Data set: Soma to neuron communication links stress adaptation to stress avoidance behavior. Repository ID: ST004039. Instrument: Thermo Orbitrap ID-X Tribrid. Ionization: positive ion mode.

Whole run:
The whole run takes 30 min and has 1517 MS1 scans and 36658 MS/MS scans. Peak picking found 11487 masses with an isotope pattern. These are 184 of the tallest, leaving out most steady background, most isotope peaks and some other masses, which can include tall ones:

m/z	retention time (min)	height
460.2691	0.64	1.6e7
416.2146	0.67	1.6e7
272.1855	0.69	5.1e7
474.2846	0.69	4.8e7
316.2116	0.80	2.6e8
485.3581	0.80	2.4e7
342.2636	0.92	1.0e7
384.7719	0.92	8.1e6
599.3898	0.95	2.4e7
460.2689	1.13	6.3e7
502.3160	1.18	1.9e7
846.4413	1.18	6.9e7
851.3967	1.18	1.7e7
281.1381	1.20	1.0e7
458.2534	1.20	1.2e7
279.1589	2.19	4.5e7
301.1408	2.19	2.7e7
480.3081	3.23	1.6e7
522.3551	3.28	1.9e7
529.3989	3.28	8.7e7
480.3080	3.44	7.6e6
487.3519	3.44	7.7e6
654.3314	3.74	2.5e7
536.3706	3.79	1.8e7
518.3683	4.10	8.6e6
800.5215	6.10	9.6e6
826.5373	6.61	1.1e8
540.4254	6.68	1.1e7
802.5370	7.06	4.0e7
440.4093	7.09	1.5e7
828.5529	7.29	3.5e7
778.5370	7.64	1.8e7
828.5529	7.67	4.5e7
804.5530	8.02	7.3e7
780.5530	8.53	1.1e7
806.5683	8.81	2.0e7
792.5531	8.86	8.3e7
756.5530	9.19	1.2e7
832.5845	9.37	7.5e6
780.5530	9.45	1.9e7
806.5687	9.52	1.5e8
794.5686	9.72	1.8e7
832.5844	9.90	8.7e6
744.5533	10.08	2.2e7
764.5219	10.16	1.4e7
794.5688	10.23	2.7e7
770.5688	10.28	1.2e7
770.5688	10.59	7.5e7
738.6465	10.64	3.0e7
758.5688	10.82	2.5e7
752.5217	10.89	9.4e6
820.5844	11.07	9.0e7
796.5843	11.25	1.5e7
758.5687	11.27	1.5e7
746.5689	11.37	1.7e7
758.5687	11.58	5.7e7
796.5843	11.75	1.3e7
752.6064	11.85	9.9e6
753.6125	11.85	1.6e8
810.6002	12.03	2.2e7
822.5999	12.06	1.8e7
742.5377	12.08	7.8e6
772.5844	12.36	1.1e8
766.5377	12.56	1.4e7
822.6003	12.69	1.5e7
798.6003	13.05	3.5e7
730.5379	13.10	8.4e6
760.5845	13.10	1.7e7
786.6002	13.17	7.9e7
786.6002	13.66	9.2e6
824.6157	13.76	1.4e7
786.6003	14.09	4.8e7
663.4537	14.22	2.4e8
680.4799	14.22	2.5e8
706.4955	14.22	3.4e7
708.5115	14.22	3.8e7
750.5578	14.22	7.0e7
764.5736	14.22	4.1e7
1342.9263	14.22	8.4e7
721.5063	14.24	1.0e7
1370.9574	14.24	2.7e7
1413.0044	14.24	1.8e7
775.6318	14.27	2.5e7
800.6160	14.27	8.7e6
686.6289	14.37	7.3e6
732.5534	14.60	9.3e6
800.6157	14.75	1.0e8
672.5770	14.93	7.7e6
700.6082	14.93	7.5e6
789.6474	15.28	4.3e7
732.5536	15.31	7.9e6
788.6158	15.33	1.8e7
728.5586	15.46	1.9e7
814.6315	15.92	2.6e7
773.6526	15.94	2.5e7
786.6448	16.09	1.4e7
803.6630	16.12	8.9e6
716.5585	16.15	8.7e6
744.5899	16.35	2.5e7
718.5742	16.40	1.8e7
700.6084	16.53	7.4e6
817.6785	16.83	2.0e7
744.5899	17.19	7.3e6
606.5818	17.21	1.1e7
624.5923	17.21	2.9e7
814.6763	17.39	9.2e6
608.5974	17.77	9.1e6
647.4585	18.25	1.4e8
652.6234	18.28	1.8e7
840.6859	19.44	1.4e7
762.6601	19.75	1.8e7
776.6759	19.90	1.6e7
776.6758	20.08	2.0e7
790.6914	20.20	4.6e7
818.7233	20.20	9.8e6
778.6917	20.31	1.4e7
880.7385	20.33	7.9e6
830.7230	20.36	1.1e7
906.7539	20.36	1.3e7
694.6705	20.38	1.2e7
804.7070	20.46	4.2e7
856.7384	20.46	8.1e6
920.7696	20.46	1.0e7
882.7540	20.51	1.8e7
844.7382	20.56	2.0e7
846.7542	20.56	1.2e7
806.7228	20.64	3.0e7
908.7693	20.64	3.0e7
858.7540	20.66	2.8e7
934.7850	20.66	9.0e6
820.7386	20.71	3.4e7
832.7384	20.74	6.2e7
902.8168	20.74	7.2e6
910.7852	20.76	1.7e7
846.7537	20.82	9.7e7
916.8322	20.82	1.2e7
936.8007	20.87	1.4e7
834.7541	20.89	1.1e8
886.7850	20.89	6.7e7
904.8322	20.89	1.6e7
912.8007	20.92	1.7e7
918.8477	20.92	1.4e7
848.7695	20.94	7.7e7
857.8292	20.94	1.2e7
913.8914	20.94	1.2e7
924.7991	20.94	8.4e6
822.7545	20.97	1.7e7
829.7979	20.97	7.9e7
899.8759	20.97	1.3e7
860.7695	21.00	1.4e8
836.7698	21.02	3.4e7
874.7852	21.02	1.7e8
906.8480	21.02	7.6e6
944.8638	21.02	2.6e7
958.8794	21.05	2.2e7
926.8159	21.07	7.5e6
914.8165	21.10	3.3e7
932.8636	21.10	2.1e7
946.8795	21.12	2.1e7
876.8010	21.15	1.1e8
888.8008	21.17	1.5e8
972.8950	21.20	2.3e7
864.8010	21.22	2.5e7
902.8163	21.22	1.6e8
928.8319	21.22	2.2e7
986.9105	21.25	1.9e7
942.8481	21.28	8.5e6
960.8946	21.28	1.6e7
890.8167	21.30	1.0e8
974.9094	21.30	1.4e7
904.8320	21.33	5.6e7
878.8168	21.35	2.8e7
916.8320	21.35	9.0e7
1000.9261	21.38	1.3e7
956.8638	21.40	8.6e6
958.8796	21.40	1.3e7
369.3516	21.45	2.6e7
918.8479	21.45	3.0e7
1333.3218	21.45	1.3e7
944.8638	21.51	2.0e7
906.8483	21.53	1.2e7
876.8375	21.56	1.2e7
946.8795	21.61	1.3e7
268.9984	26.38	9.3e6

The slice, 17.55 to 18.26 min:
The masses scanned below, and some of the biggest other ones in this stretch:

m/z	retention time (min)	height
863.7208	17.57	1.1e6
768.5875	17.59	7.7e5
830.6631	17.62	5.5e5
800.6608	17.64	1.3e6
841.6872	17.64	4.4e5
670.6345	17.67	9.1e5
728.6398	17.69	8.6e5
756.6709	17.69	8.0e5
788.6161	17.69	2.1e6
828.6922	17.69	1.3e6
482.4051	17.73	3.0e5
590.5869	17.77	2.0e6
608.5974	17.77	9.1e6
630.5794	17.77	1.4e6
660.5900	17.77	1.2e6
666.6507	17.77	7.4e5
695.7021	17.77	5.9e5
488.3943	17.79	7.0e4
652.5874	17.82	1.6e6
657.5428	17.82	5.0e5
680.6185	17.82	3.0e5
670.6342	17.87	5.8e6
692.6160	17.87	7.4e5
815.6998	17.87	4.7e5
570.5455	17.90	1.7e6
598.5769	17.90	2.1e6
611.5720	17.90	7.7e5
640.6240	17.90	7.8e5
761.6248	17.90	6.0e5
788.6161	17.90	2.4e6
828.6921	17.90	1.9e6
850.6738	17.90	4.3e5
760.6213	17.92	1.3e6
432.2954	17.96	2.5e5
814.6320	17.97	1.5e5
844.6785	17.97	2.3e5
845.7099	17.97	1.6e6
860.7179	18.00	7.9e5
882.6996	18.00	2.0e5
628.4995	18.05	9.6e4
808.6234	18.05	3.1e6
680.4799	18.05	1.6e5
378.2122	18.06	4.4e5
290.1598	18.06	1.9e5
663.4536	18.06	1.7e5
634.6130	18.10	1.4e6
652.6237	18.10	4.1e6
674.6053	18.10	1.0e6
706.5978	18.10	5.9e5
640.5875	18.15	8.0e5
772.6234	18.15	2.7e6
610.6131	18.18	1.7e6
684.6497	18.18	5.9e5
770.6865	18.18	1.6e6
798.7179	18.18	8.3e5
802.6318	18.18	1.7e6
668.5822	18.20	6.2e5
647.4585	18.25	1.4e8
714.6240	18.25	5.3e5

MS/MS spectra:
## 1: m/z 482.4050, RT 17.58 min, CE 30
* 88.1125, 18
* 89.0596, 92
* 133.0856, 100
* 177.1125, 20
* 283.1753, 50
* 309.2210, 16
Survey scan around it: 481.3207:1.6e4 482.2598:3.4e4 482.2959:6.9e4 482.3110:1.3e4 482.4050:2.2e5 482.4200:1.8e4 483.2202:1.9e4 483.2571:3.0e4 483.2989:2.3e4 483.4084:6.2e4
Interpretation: Ion C25H56NO7+, likely [M+NH4]+ of C25H52O7; structure open. Class: Organooxygen compounds.
Structure candidates for C25H52O7 [M+NH4]+, most likely first: CCCCCCCCCCCCCOCCOCCOCCOCCOCCOCCO (28%); CCCCCCCCCCCC(C)OCCOCCOCCOCCOCCOCCO (in silico) (6%); none of these (66%)

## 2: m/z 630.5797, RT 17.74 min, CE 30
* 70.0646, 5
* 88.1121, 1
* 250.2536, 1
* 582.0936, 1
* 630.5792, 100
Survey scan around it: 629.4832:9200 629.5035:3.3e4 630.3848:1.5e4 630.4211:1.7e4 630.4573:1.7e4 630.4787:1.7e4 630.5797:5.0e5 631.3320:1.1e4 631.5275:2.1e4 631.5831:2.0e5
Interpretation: [M+Na]+ of Cer 39:1;O2, C39H77NO3. Another ion of the same compound would help confirm this.

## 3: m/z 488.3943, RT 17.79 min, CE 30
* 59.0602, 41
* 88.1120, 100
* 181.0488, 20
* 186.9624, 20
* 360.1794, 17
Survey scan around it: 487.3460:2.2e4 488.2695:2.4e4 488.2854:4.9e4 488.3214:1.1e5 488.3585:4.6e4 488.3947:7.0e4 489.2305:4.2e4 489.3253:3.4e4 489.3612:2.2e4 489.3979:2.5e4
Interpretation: By mass alone: 88.1120 C5H14N+, 59.0602 C2H7N2+. Formula: undetermined. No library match. The spectrum may be mixed.

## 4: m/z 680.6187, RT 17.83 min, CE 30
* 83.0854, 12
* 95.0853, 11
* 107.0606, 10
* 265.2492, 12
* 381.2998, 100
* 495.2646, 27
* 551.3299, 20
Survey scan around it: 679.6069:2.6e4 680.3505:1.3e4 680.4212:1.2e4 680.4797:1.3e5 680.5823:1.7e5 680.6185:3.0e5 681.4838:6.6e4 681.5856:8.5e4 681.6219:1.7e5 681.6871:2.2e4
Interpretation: Ion formula probably C42H82NO5+.

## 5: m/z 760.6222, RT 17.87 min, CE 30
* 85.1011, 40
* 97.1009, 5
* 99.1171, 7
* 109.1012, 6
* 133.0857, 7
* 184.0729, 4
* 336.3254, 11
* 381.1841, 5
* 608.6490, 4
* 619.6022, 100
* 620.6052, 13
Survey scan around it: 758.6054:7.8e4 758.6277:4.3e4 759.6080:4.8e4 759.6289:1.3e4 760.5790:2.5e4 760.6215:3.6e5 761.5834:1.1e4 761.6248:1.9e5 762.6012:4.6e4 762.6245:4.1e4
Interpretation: Ion C43H87NO7P+, likely [M+H]+ of C43H86NO7P; structure open. Class: Glycerophospholipids.

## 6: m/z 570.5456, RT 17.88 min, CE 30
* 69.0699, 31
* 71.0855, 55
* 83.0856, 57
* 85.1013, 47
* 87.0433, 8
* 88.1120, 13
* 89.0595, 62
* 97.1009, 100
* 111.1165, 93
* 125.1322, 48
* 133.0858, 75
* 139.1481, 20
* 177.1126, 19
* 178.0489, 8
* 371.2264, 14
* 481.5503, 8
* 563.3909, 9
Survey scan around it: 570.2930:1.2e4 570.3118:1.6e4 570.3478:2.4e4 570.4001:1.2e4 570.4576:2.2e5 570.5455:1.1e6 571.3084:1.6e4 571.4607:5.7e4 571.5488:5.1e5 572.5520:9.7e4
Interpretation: Composition C35H72NO4+; not identified further.

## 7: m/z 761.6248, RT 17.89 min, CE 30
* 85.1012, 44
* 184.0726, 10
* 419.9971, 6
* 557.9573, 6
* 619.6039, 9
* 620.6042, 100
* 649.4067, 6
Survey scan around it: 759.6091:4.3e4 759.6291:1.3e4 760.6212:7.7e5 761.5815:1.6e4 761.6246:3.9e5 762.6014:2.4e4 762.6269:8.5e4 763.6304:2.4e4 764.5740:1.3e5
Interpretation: Mass differences fit C2H8NO4P to 620.6042. By mass alone: 85.1012 C6H13+. Formula: undetermined. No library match.

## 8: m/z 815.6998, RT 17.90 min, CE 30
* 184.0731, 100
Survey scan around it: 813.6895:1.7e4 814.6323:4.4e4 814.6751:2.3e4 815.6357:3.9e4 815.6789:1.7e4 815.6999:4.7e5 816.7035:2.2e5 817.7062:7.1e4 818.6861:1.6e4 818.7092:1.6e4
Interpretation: [M+H]+ of SM 42:1;O2, C47H95N2O6P (rule-based lipid annotation).

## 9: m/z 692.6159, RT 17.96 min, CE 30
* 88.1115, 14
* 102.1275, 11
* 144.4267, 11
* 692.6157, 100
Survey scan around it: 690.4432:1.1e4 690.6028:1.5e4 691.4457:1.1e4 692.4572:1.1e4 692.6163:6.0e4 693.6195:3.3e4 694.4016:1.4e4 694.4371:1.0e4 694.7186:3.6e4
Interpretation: [M+Na]+ of Cer 41:0;O4, C41H83NO5. Another ion of the same compound would help confirm this.

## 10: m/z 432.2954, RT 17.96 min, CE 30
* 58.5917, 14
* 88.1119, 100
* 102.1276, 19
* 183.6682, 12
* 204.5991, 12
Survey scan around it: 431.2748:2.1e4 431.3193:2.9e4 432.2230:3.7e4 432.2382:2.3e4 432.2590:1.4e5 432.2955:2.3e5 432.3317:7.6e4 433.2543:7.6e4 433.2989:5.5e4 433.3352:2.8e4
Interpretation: Ion formula probably C22H42NO7+. The spectrum may be mixed.

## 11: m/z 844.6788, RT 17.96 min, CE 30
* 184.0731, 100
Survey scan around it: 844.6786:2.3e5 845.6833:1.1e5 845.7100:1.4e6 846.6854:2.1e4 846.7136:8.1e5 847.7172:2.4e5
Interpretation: Ion C48H95NO8P+, likely [M+H]+ of C48H94NO8P; structure open. Class: Glycerophospholipids.

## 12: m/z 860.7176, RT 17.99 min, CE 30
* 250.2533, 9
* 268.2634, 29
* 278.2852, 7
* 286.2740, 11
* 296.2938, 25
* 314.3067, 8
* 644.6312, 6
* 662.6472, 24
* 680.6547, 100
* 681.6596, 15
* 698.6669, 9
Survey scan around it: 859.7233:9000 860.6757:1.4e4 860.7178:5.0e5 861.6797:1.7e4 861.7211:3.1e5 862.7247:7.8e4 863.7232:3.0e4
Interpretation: Ion C49H98NO10+, likely [M+H]+ of C49H97NO10; structure open. Class: Sphingolipids.

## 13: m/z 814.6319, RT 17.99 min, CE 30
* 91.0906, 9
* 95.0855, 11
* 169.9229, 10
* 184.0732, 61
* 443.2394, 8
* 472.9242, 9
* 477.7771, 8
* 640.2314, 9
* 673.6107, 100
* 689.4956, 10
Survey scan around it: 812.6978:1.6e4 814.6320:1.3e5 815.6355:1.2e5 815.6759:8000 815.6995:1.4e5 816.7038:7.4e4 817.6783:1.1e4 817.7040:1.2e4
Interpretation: Composition C46H89NO8P+; not identified further. Class: Glycerophospholipids.

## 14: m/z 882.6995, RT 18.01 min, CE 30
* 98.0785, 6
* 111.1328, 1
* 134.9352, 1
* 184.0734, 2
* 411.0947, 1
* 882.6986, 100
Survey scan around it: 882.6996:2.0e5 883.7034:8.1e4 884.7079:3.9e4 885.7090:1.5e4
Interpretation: Elutes with scan 12, and together they fit one molecule, C49H97NO10, as [M+H]+ there and [M+Na]+ here. So this ion is probably C49H97NNaO10+.

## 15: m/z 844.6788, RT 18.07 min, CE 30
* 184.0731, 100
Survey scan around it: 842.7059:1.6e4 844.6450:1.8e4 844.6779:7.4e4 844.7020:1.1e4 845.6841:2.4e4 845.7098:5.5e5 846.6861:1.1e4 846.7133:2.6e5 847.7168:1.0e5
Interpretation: Ion C48H95NO8P+, likely [M+H]+ of C48H94NO8P; structure open. Class: Glycerophospholipids.

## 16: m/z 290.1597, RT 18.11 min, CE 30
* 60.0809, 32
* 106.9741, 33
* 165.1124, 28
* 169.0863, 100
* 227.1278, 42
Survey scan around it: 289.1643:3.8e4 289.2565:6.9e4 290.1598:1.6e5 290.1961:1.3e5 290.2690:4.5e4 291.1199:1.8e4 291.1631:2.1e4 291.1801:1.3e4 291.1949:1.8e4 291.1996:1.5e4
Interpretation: Ion formula probably C13H24NO6+. The spectrum may be mixed.

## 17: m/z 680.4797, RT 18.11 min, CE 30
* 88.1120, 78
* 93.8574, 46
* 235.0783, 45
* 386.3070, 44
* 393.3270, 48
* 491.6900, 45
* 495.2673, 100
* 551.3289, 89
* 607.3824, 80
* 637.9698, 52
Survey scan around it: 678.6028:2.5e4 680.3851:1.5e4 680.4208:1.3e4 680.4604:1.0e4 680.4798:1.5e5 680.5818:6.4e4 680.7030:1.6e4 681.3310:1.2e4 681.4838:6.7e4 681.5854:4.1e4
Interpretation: Composition C42H67NO4P+; not identified further. Another ion of the same compound would help confirm this.

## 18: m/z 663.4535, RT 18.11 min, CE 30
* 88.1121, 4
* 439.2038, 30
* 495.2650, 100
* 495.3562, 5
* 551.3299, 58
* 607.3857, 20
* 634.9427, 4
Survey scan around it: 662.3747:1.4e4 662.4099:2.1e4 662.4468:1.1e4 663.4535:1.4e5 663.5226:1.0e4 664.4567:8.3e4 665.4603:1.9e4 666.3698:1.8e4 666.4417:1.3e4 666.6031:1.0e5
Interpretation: [M+H]+ of C42H63O4P, probably Tris(2,4-di-tert-butylphenyl)phosphate, CC(C)(C)c1ccc(OP(=O)(Oc2ccc(C(C)(C)C)cc2C(C)(C)C)Oc2ccc(C(C)(C)C)cc2C(C)(C)C)c(C(C)(C)C)c1. Class: Organic phosphoric acids and derivatives.
Structure candidates for C42H63O4P [M+H]+, most likely first: Tris(2,4-di-tert-butylphenyl)phosphate, CC(C)(C)c1ccc(OP(=O)(Oc2ccc(C(C)(C)C)cc2C(C)(C)C)Oc2ccc(C(C)(C)C)cc2C(C)(C)C)c(C(C)(C)C)c1 (79%); tris(3,5-ditert-butylphenyl) phosphate, CC(C)(C)c1cc(OP(=O)(Oc2cc(C(C)(C)C)cc(C(C)(C)C)c2)Oc2cc(C(C)(C)C)cc(C(C)(C)C)c2)cc(C(C)(C)C)c1 (4%); none of these (17%)

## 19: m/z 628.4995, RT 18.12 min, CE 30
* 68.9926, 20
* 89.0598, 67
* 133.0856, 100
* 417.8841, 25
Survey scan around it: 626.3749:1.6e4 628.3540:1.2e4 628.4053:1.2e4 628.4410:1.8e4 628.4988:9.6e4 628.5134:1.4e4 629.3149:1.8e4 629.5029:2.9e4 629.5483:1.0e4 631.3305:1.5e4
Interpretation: Ion C32H70NO10+, likely [M+NH4]+ of C32H66O10; structure open.
Structure candidates for C32H66O10 [M+NH4]+, most likely first: CCCCCCCCCCCCCCOCCOCCOCCOCCOCCOCCOCCOCCOCCO (26%); CCCCCCCCOCCOCCOCCOCCOCCOCCOCCOCCOCCOCCCCCC (6%); CCCCCCCOCCOCCOCCOCCOCCOCCOCCOCCOCCOCCCCCCC (5%); none of these (63%)

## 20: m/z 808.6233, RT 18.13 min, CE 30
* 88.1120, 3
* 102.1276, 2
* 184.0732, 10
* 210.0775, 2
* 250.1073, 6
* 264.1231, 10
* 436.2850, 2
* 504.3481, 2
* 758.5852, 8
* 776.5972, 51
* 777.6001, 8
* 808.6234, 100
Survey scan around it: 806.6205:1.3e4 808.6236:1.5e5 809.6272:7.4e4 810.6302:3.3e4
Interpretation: Mass differences fit CH4O to 776.5972. By mass alone: 88.1120 C5H14N+. Formula: undetermined. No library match.

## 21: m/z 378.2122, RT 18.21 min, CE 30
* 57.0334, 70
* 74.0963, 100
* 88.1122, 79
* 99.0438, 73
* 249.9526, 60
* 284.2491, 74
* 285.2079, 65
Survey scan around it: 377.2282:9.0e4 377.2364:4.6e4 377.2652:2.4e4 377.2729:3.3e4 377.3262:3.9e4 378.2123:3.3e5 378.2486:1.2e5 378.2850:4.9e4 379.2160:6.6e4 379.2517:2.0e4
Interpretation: Composition C17H32NO8+; not identified further. A better scan would help confirm this.

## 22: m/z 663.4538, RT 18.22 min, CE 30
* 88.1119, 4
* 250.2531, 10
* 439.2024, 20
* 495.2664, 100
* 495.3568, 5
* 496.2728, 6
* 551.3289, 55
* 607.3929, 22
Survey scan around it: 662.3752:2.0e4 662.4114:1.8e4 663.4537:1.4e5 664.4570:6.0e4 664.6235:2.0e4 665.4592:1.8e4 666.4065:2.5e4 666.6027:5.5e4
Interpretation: [M+H]+ of C42H63O4P, probably Tris(2,4-di-tert-butylphenyl)phosphate, CC(C)(C)c1ccc(OP(=O)(Oc2ccc(C(C)(C)C)cc2C(C)(C)C)Oc2ccc(C(C)(C)C)cc2C(C)(C)C)c(C(C)(C)C)c1. Class: Organic phosphoric acids and derivatives.
Structure candidates for C42H63O4P [M+H]+, most likely first: Tris(2,4-di-tert-butylphenyl)phosphate, CC(C)(C)c1ccc(OP(=O)(Oc2ccc(C(C)(C)C)cc2C(C)(C)C)Oc2ccc(C(C)(C)C)cc2C(C)(C)C)c(C(C)(C)C)c1 (79%); tris(3,5-ditert-butylphenyl) phosphate, CC(C)(C)c1cc(OP(=O)(Oc2cc(C(C)(C)C)cc(C(C)(C)C)c2)Oc2cc(C(C)(C)C)cc(C(C)(C)C)c2)cc(C(C)(C)C)c1 (4%); none of these (17%)

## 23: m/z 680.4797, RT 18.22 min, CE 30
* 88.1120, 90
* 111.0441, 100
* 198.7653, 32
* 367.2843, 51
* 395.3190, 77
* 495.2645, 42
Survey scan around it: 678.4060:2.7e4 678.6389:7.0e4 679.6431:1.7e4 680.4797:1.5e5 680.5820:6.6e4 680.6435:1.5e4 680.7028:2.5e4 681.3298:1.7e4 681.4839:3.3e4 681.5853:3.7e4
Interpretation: Composition C42H67NO4P+; not identified further. Another ion of the same compound would help confirm this.

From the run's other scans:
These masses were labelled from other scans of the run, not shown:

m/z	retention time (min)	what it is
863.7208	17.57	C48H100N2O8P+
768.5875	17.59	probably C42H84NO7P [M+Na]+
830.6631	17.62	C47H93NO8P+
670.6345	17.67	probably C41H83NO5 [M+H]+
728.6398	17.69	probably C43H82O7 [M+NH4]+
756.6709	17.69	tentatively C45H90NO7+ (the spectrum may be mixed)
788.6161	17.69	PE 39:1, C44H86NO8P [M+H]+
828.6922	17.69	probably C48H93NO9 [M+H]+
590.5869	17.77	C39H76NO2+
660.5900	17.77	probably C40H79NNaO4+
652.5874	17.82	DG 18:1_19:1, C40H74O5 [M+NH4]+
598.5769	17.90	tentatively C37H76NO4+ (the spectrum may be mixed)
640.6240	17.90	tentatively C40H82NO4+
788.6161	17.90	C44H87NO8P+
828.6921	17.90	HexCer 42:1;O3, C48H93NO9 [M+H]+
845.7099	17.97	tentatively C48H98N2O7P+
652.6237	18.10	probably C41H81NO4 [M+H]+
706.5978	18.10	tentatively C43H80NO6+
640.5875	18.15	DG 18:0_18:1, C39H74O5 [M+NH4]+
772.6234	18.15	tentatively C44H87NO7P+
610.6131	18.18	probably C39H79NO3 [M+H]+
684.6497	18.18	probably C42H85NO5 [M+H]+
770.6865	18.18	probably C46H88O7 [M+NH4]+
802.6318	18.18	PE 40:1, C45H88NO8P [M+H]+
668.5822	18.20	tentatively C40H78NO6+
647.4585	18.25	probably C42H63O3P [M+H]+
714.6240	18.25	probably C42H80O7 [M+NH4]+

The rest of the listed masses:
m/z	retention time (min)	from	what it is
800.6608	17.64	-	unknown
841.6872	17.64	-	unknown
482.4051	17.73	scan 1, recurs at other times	probably C25H52O7 [M+NH4]+ (perhaps background, or a peak's tail)
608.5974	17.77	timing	probably [M+H]+ of the molecule that gives 630.5794 (likely Cer 39:1;O2)
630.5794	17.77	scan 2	likely Cer 39:1;O2, C39H77NO3 [M+Na]+
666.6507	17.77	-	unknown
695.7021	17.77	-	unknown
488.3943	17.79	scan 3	unknown
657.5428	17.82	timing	probably [M+Na]+ of the molecule that gives 652.5874 (DG 18:1_19:1)
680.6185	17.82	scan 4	tentatively C42H82NO5+
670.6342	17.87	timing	probably [M+H]+ of the molecule that gives 692.6160 (likely Cer 41:0;O4)
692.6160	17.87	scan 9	likely Cer 41:0;O4, C41H83NO5 [M+Na]+
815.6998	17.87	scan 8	SM 42:1;O2, C47H95N2O6P [M+H]+
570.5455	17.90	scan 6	C35H72NO4+
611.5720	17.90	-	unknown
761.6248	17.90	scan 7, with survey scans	probably an isotope peak of 760.6213
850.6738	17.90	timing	probably [M+Na]+ of the molecule that gives 828.6921 (HexCer 42:1;O3)
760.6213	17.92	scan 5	probably C43H86NO7P [M+H]+
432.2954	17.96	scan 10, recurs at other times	tentatively C22H42NO7+ (the spectrum may be mixed) (perhaps background, or a peak's tail)
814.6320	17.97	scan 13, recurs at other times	C46H89NO8P+ (perhaps background, or a peak's tail)
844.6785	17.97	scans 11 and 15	probably C48H94NO8P [M+H]+
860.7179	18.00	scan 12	probably C49H97NO10 [M+H]+
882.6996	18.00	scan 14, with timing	probably [M+Na]+ of the molecule that gives 860.7179 (C49H97NO10)
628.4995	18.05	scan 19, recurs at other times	probably C32H66O10 [M+NH4]+ (perhaps background, or a peak's tail)
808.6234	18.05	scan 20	unknown
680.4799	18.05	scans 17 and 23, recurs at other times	probably C42H67NO4P+ (perhaps background, or a peak's tail)
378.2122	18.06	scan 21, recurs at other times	probably C17H32NO8+ (perhaps background, or a peak's tail)
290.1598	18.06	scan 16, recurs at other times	tentatively C13H24NO6+ (the spectrum may be mixed) (perhaps background, or a peak's tail)
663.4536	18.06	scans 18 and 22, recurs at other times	likely Tris(2,4-di-tert-butylphenyl)phosphate, C42H63O4P [M+H]+, usually a lab contaminant (perhaps background, or a peak's tail)
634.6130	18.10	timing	probably [M+H-H2O]+ of the molecule that gives 652.6237 (C41H81NO4)
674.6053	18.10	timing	probably [M+Na]+ of the molecule that gives 652.6237 (C41H81NO4)
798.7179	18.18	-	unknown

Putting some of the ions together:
- At 17.77 min, 2 masses probably come from one molecule, likely Cer 39:1;O2 (C39H77NO3): 630.5794 [M+Na]+ and 608.5974 [M+H]+.
- At 17.82 min, 2 masses probably come from one molecule, DG 18:1_19:1 (C40H74O5): 652.5874 [M+NH4]+ and 657.5428 [M+Na]+.
- At 17.87 min, 2 masses probably come from one molecule, likely Cer 41:0;O4 (C41H83NO5): 692.6160 [M+Na]+ and 670.6342 [M+H]+.
- At 17.90 min, 2 masses probably come from one molecule, HexCer 42:1;O3 (C48H93NO9): 828.6921 [M+H]+ and 850.6738 [M+Na]+.
- At 18.00 min, 2 masses probably come from one molecule, C49H97NO10: 860.7179 [M+H]+ and 882.6996 [M+Na]+.
- At 18.10 min, 3 masses probably come from one molecule, C41H81NO4: 652.6237 [M+H]+, 674.6053 [M+Na]+ and 634.6130 [M+H-H2O]+.